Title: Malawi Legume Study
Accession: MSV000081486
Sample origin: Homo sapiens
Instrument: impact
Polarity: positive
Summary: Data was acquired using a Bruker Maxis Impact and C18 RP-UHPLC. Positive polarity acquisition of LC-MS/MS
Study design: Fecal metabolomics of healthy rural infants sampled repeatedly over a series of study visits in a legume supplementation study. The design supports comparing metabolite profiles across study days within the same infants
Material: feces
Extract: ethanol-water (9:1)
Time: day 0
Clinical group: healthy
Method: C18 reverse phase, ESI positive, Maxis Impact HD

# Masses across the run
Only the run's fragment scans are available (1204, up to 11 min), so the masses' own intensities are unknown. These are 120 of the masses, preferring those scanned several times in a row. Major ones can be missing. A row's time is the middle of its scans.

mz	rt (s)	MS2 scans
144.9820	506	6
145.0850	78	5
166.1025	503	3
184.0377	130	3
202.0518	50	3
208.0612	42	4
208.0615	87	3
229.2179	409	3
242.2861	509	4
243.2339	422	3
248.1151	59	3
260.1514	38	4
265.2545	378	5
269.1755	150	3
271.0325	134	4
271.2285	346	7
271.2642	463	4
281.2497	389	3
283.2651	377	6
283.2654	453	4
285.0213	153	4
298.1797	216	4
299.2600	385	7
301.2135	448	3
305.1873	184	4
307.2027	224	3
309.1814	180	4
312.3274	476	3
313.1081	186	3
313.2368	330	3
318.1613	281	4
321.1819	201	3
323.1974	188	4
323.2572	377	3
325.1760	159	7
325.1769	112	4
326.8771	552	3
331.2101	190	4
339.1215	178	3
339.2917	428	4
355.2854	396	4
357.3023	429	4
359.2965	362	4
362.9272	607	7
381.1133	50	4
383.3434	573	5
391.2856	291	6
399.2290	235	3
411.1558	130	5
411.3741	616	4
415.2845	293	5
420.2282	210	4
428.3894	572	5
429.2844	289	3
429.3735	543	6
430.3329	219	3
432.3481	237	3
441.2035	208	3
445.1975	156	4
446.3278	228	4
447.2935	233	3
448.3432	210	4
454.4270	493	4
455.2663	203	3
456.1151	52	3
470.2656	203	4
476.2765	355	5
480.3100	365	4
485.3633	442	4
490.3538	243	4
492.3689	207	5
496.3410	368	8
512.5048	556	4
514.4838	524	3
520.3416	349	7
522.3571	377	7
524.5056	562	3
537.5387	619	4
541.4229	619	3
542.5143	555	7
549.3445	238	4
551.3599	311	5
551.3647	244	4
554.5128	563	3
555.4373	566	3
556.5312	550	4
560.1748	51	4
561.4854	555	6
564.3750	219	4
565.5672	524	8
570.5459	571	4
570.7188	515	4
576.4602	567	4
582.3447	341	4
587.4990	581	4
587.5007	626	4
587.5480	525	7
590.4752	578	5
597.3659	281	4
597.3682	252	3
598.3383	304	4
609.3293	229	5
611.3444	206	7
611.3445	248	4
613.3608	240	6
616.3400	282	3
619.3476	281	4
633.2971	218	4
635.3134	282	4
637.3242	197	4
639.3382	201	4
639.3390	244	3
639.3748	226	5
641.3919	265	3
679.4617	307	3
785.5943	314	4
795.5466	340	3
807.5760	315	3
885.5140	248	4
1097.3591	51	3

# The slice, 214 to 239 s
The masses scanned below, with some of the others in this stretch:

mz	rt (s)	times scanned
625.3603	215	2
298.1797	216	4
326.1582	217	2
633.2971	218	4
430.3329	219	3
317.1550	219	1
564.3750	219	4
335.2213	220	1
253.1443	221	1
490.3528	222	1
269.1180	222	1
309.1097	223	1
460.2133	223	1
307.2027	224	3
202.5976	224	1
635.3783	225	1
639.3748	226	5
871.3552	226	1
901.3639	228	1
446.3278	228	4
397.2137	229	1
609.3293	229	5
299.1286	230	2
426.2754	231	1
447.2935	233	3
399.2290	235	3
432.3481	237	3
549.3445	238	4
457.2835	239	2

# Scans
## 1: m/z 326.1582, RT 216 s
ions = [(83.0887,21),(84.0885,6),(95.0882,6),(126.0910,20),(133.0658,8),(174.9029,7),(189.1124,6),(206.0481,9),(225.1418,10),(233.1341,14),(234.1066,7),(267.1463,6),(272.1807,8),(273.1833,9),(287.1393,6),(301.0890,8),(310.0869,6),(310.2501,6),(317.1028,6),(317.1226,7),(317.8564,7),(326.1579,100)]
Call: Tentative composition C16H24NO6+. The call may need more than this one scan.

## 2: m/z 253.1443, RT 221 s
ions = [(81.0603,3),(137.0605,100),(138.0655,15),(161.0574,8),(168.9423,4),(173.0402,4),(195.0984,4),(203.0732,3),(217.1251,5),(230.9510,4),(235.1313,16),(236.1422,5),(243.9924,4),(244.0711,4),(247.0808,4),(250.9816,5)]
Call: Tentative composition C14H21O4+. (p = 0.66).
Fragment ions: 235.1313 C14H19O3+; 137.0605 C8H9O2+

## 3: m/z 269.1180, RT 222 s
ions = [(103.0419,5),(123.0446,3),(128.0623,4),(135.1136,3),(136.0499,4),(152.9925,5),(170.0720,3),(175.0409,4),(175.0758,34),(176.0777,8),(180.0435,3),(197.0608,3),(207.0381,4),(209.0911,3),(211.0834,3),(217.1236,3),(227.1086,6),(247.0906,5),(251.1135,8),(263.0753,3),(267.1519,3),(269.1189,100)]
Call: Composition C17H17O3+; not identified further. (p = 0.90).
Fragment ions: 269.1189 C17H17O3+ (precursor); 227.1086 C15H15O2+; 197.0608 C13H9O2+; 175.0758 C11H11O2+; 123.0446 C7H7O2+
Ranked candidates for C17H18O4 [M+H-H2O]+: Diphenolic acid, CC(CCC(=O)O)(c1ccc(O)cc1)c1ccc(O)cc1 26%; none of these 74%

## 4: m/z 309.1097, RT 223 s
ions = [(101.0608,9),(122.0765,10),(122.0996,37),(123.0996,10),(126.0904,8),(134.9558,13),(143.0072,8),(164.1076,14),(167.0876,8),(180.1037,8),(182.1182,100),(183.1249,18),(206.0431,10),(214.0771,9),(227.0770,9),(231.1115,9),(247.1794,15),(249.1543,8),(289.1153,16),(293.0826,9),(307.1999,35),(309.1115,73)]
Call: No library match. Formula: undetermined. Fragments with one fitting formula: 101.0608 C5H9O2+.

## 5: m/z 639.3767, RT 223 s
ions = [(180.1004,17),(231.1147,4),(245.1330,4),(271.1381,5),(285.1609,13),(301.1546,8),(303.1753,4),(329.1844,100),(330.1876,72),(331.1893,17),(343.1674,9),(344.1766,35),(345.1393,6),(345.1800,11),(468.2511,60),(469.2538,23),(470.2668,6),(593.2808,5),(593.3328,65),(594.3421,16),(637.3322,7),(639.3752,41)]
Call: Ion C35H51N4O7+, likely [M+H]+ of C35H50N4O7; structure open. (p = 0.91). Likely class: Tetrapyrroles and derivatives.
Fragment ions: 639.3752 C35H51N4O7+ (precursor); 593.3328 C33H45N4O6+; 470.2668 C26H36N3O5+; 468.2511 C26H34N3O5+; 344.1766 C22H22N3O+; 330.1876 C23H24NO+; 303.1753 C22H23O+; 301.1546 C17H21N2O3+; 285.1609 C17H21N2O2+; 245.1330 C19H17+; 231.1147 C13H15N2O2+

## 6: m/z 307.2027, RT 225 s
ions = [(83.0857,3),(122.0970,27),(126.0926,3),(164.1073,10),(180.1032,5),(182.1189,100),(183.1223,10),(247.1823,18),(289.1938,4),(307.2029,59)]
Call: Tentative composition C17H27N2O3+. (p = 0.51).
Fragment ions: 307.2029 C17H27N2O3+ (precursor); 247.1823 C15H23N2O+; 182.1189 C10H16NO2+; 180.1032 C10H14NO2+; 164.1073 C10H14NO+; 122.0970 C8H12N+

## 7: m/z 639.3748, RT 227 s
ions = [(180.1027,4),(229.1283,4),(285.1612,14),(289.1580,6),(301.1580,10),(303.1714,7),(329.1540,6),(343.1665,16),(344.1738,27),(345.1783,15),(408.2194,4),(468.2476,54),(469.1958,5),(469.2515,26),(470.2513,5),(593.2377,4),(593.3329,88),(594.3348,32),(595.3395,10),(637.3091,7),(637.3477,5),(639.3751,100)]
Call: Ion C35H51N4O7+, likely [M+H]+ of C35H50N4O7; structure open. (p = 0.90). Likely class: Tetrapyrroles and derivatives.
Fragment ions: 639.3751 C35H51N4O7+ (precursor); 593.3329 C33H45N4O6+; 469.1958 C25H29N2O7+; 468.2476 C26H34N3O5+; 408.2194 C25H30NO4+; 343.1665 C19H23N2O4+; 329.1540 C23H21O2+; 303.1714 C17H23N2O3+; 301.1580 C22H21O+; 289.1580 C21H21O+; 285.1612 C17H21N2O2+; 229.1283 C9H17N4O3+; 180.1027 C10H14NO2+

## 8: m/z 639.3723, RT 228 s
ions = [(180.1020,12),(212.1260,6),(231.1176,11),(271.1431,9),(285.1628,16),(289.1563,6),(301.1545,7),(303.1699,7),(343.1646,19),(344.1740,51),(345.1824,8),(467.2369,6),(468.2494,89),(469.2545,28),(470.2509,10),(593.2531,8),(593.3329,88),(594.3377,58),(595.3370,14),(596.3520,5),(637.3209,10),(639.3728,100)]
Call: Ion C35H51N4O7+, likely [M+H]+ of C35H50N4O7; structure open. (p = 0.89). Likely class: Tetrapyrroles and derivatives.
Fragment ions: 593.3329 C33H45N4O6+; 470.2509 C27H36NO6+; 468.2494 C26H34N3O5+; 344.1740 C22H22N3O+; 343.1646 C19H23N2O4+; 303.1699 C17H23N2O3+; 301.1545 C17H21N2O3+; 289.1563 C16H21N2O3+; 285.1628 C22H21+; 271.1431 C16H19N2O2+; 231.1176 C18H15+; 180.1020 C10H14NO2+

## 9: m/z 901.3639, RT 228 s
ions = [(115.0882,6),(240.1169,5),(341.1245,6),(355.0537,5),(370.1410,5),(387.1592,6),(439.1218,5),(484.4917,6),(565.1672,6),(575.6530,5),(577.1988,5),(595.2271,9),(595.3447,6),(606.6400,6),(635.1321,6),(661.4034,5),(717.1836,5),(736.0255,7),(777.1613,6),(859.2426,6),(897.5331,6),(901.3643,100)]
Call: Tentative composition C48H54N4NaO12+. This ion alone may not settle the call. (p = 0.72).
Fragment ions: 901.3643 C48H54N4NaO12+ (precursor); 717.1836 C36H30N4NaO11+

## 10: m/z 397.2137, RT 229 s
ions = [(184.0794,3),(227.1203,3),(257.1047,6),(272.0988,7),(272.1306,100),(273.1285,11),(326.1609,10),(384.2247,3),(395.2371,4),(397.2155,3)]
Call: Composition C23H29N2O4+; not identified further. A better scan would help confirm this.

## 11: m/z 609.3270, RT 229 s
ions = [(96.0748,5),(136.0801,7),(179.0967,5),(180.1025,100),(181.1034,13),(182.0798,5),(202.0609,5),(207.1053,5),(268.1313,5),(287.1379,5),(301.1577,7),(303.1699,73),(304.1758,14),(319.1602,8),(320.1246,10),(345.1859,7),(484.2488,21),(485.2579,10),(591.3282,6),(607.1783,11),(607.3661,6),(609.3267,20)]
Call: Tentative composition C33H45N4O7+. A better scan would help confirm this. (p = 0.77).
Fragment ions: 609.3267 C33H45N4O7+ (precursor); 484.2488 C31H34NO4+; 345.1859 C24H25O2+; 320.1246 C15H18N3O5+; 319.1602 C12H23N4O6+; 303.1699 C17H23N2O3+; 301.1577 C22H21O+; 287.1379 C16H19N2O3+; 202.0609 C10H8N3O2+; 180.1025 C10H14NO2+

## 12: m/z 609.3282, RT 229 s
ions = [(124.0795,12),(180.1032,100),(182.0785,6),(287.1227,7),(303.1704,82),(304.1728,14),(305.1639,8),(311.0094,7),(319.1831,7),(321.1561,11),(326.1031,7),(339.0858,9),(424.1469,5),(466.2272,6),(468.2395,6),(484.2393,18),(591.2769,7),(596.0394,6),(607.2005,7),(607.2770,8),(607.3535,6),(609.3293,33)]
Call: Tentative composition C33H45N4O7+. (p = 0.67). Likely class: Tetrapyrroles and derivatives.
Fragment ions: 609.3293 C33H45N4O7+ (precursor); 468.2395 C27H34NO6+; 339.0858 C19H15O6+; 326.1031 C18H16NO5+; 321.1561 C15H21N4O4+; 319.1831 C21H23N2O+; 305.1639 C20H21N2O+; 303.1704 C17H23N2O3+; 287.1227 C12H19N2O6+; 180.1032 C10H14NO2+
Ranked candidates for C33H44N4O7 [M+H]+: CCC1=C(C)C(O)(Cc2[nH]c(Cc3[nH]c(C=C4NC(=O)C(C)C4CC)c(C)c3CCC(=O)O)c(CCC(=O)O)c2C)NC1=O 4%; CCC1=C(C)C(Cc2[nH]c(Cc3[nH]c(CC4NC(=O)C(C)=C4CCO)c(C)c3CCC(=O)O)c(CCC(=O)O)c2C)NC1=O 4%; CCC1C(=O)NC(Cc2[nH]c(Cc3[nH]c(C=C4NC(=O)C(C)C4CC)c(C)c3CCC(=O)O)c(CCC(=O)O)c2C)C1=CO 4%; none of these 88%

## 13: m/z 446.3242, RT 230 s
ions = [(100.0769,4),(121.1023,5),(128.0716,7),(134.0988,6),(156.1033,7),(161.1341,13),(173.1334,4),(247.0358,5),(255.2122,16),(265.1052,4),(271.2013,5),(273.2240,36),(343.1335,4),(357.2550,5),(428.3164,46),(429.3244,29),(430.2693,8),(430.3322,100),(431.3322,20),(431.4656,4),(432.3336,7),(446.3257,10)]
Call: Composition C27H44NO4+; not identified further.

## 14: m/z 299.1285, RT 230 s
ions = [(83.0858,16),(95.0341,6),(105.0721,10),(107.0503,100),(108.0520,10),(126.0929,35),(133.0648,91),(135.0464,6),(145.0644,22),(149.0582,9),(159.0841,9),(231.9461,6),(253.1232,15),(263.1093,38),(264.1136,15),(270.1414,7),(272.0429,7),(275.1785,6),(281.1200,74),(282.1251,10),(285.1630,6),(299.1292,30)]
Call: [M+H]+ of C18H18O4; best candidate, uncertain: Enterolactone, O=C1OCC(Cc2cccc(O)c2)C1Cc1cccc(O)c1. A better scan would help confirm this. (p = 0.54).
Fragment ions: 299.1292 C18H19O4+ (precursor); 253.1232 C17H17O2+; 145.0644 C10H9O+; 133.0648 C9H9O+; 107.0503 C7H7O+; 95.0341 C2H7O4+; 83.0858 C6H11+
Ranked candidates for C18H18O4 [M+H]+: Enterolactone, O=C1OCC(Cc2cccc(O)c2)C1Cc1cccc(O)c1 54%; 3,4-bis[(4-hydroxyphenyl)methyl]oxolan-2-one, O=C1OCC(Cc2ccc(O)cc2)C1Cc1ccc(O)cc1 6%; none of these 40%

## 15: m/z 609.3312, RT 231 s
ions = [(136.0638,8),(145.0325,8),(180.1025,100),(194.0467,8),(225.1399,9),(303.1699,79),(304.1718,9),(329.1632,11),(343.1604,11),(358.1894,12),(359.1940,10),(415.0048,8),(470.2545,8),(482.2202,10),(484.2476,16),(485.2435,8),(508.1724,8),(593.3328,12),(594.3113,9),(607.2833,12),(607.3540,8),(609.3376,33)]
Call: Tentative composition C33H45N4O7+. A better scan would help confirm this. (p = 0.64).
Fragment ions: 470.2545 C27H36NO6+; 343.1604 C14H23N4O6+; 303.1699 C17H23N2O3+; 225.1399 C15H17N2+; 180.1025 C10H14NO2+
Ranked candidates for C33H44N4O7 [M+H]+: CCC1=C(C)C(Cc2[nH]c(Cc3[nH]c(CC4NC(=O)C(C)=C4CCO)c(C)c3CCC(=O)O)c(CCC(=O)O)c2C)NC1=O 10%; none of these 90%

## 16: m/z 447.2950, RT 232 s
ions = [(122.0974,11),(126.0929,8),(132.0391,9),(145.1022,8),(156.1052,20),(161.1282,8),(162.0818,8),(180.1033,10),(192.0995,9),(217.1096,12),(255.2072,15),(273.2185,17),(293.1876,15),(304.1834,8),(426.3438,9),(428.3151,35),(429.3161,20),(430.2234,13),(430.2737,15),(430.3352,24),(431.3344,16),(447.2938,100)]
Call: Tentative composition C21H44NaO8+. This ion alone may not settle the call. Much of the strong signal is not assigned to this ion.

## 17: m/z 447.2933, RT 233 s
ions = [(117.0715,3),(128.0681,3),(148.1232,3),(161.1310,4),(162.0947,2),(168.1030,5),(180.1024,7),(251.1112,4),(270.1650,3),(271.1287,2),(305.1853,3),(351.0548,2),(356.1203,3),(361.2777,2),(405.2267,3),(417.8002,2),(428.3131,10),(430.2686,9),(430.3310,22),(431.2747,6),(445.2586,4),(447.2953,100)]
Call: Tentative composition C21H44NaO8+. This ion alone may not settle the call.

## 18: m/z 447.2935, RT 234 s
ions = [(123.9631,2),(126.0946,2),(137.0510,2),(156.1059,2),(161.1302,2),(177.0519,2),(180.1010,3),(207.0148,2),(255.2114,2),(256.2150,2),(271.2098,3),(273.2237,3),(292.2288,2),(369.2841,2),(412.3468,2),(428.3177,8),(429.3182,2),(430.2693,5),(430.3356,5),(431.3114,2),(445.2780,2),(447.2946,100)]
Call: Tentative composition C21H44NaO8+. This ion alone may not settle the call.

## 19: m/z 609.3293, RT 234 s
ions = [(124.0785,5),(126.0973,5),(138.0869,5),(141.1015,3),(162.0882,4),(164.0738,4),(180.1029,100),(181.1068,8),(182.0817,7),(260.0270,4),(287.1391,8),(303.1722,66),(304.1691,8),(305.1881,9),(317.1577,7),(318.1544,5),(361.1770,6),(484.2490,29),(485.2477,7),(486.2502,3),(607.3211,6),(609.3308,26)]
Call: Ion C33H45N4O7+, likely [M+H]+ of C33H44N4O7; structure open. (p = 0.90). Likely class: Tetrapyrroles and derivatives.
Fragment ions: 609.3308 C33H45N4O7+ (precursor); 485.2477 C30H33N2O4+; 484.2490 C31H34NO4+; 361.1770 C19H25N2O5+; 318.1544 C14H24NO7+; 304.1691 C21H22NO+; 287.1391 C16H19N2O3+; 182.0817 C9H12NO3+; 180.1029 C10H14NO2+; 138.0869 C3H12N3O3+

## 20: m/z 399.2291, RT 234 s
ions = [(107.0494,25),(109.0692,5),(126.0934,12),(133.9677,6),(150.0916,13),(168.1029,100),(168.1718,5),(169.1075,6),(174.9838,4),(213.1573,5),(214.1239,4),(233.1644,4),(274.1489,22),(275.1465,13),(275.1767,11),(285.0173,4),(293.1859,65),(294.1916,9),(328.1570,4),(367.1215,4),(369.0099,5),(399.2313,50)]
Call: Ion C23H31N2O4+, likely [M+H]+ of C23H30N2O4; structure open. (p = 0.81).
Fragment ions: 399.2313 C23H31N2O4+ (precursor); 293.1859 C16H25N2O3+; 275.1767 C16H23N2O2+; 214.1239 C14H16NO+; 168.1029 C9H14NO2+; 150.0916 C9H12NO+; 107.0494 C7H7O+

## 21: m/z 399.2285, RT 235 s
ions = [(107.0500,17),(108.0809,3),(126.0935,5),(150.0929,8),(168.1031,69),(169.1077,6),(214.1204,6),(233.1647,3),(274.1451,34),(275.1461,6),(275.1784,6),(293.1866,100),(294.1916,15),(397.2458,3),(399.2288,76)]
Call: Ion C23H31N2O4+, likely [M+H]+ of C23H30N2O4; structure open. (p = 0.83).
Fragment ions: 399.2288 C23H31N2O4+ (precursor); 293.1866 C16H25N2O3+; 275.1784 C21H23+; 274.1451 C16H20NO3+; 168.1031 C9H14NO2+; 107.0500 C7H7O+

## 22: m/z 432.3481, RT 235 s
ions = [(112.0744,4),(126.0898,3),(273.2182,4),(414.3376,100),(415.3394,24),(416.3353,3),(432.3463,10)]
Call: Composition C27H46NO3+; not identified further. A better scan would help confirm this. (p = 0.98).
Fragment ions: 432.3463 C27H46NO3+ (precursor); 414.3376 C27H44NO2+

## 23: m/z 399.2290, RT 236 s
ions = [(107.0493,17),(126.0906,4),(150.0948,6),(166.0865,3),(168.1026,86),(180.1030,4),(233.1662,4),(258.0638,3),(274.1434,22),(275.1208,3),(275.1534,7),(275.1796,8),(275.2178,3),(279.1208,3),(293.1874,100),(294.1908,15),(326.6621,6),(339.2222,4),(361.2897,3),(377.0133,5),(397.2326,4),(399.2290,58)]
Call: Ion C23H31N2O4+, likely [M+H]+ of C23H30N2O4; structure open. (p = 0.81).
Fragment ions: 399.2290 C23H31N2O4+ (precursor); 293.1874 C16H25N2O3+; 275.1796 C21H23+; 274.1434 C16H20NO3+; 180.1030 C10H14NO2+; 168.1026 C9H14NO2+; 107.0493 C7H7O+

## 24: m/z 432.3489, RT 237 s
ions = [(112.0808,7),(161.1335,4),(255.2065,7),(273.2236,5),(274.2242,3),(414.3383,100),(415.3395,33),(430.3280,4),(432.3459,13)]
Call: Composition C27H46NO3+; not identified further. A better scan would help confirm this. (p = 0.96).
Fragment ions: 432.3459 C27H46NO3+ (precursor); 414.3383 C27H44NO2+; 273.2236 C19H29O+

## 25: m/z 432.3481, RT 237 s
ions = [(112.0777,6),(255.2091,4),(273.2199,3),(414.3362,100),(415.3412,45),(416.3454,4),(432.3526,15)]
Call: Composition C27H46NO3+; not identified further. A better scan would help confirm this. (p = 0.98).
Fragment ions: 432.3526 C27H46NO3+ (precursor); 414.3362 C27H44NO2+

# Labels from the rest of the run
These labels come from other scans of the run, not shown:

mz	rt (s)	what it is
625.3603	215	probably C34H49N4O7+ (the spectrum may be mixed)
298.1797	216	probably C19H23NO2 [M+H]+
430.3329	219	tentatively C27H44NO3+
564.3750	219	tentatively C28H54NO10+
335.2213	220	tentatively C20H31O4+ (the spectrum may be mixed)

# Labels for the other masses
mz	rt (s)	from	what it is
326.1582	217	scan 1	tentatively C16H24NO6+
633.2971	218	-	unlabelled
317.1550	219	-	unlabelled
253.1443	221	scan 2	tentatively C14H21O4+
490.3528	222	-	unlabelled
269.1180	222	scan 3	C17H17O3+
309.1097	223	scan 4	unlabelled
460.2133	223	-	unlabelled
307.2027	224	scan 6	tentatively C17H27N2O3+
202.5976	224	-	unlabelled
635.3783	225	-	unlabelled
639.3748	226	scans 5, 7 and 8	probably C35H50N4O7 [M+H]+
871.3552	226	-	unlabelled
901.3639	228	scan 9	tentatively C48H54N4NaO12+
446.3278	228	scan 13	probably C27H44NO4+
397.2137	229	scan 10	probably C23H29N2O4+
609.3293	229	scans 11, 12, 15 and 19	probably C33H44N4O7 [M+H]+
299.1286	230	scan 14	tentatively Enterolactone, C18H18O4 [M+H]+
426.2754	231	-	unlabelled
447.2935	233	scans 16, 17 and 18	tentatively C21H44NaO8+ (the spectrum may be mixed)
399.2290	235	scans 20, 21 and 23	probably C23H30N2O4 [M+H]+
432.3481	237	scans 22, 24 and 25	probably C27H46NO3+
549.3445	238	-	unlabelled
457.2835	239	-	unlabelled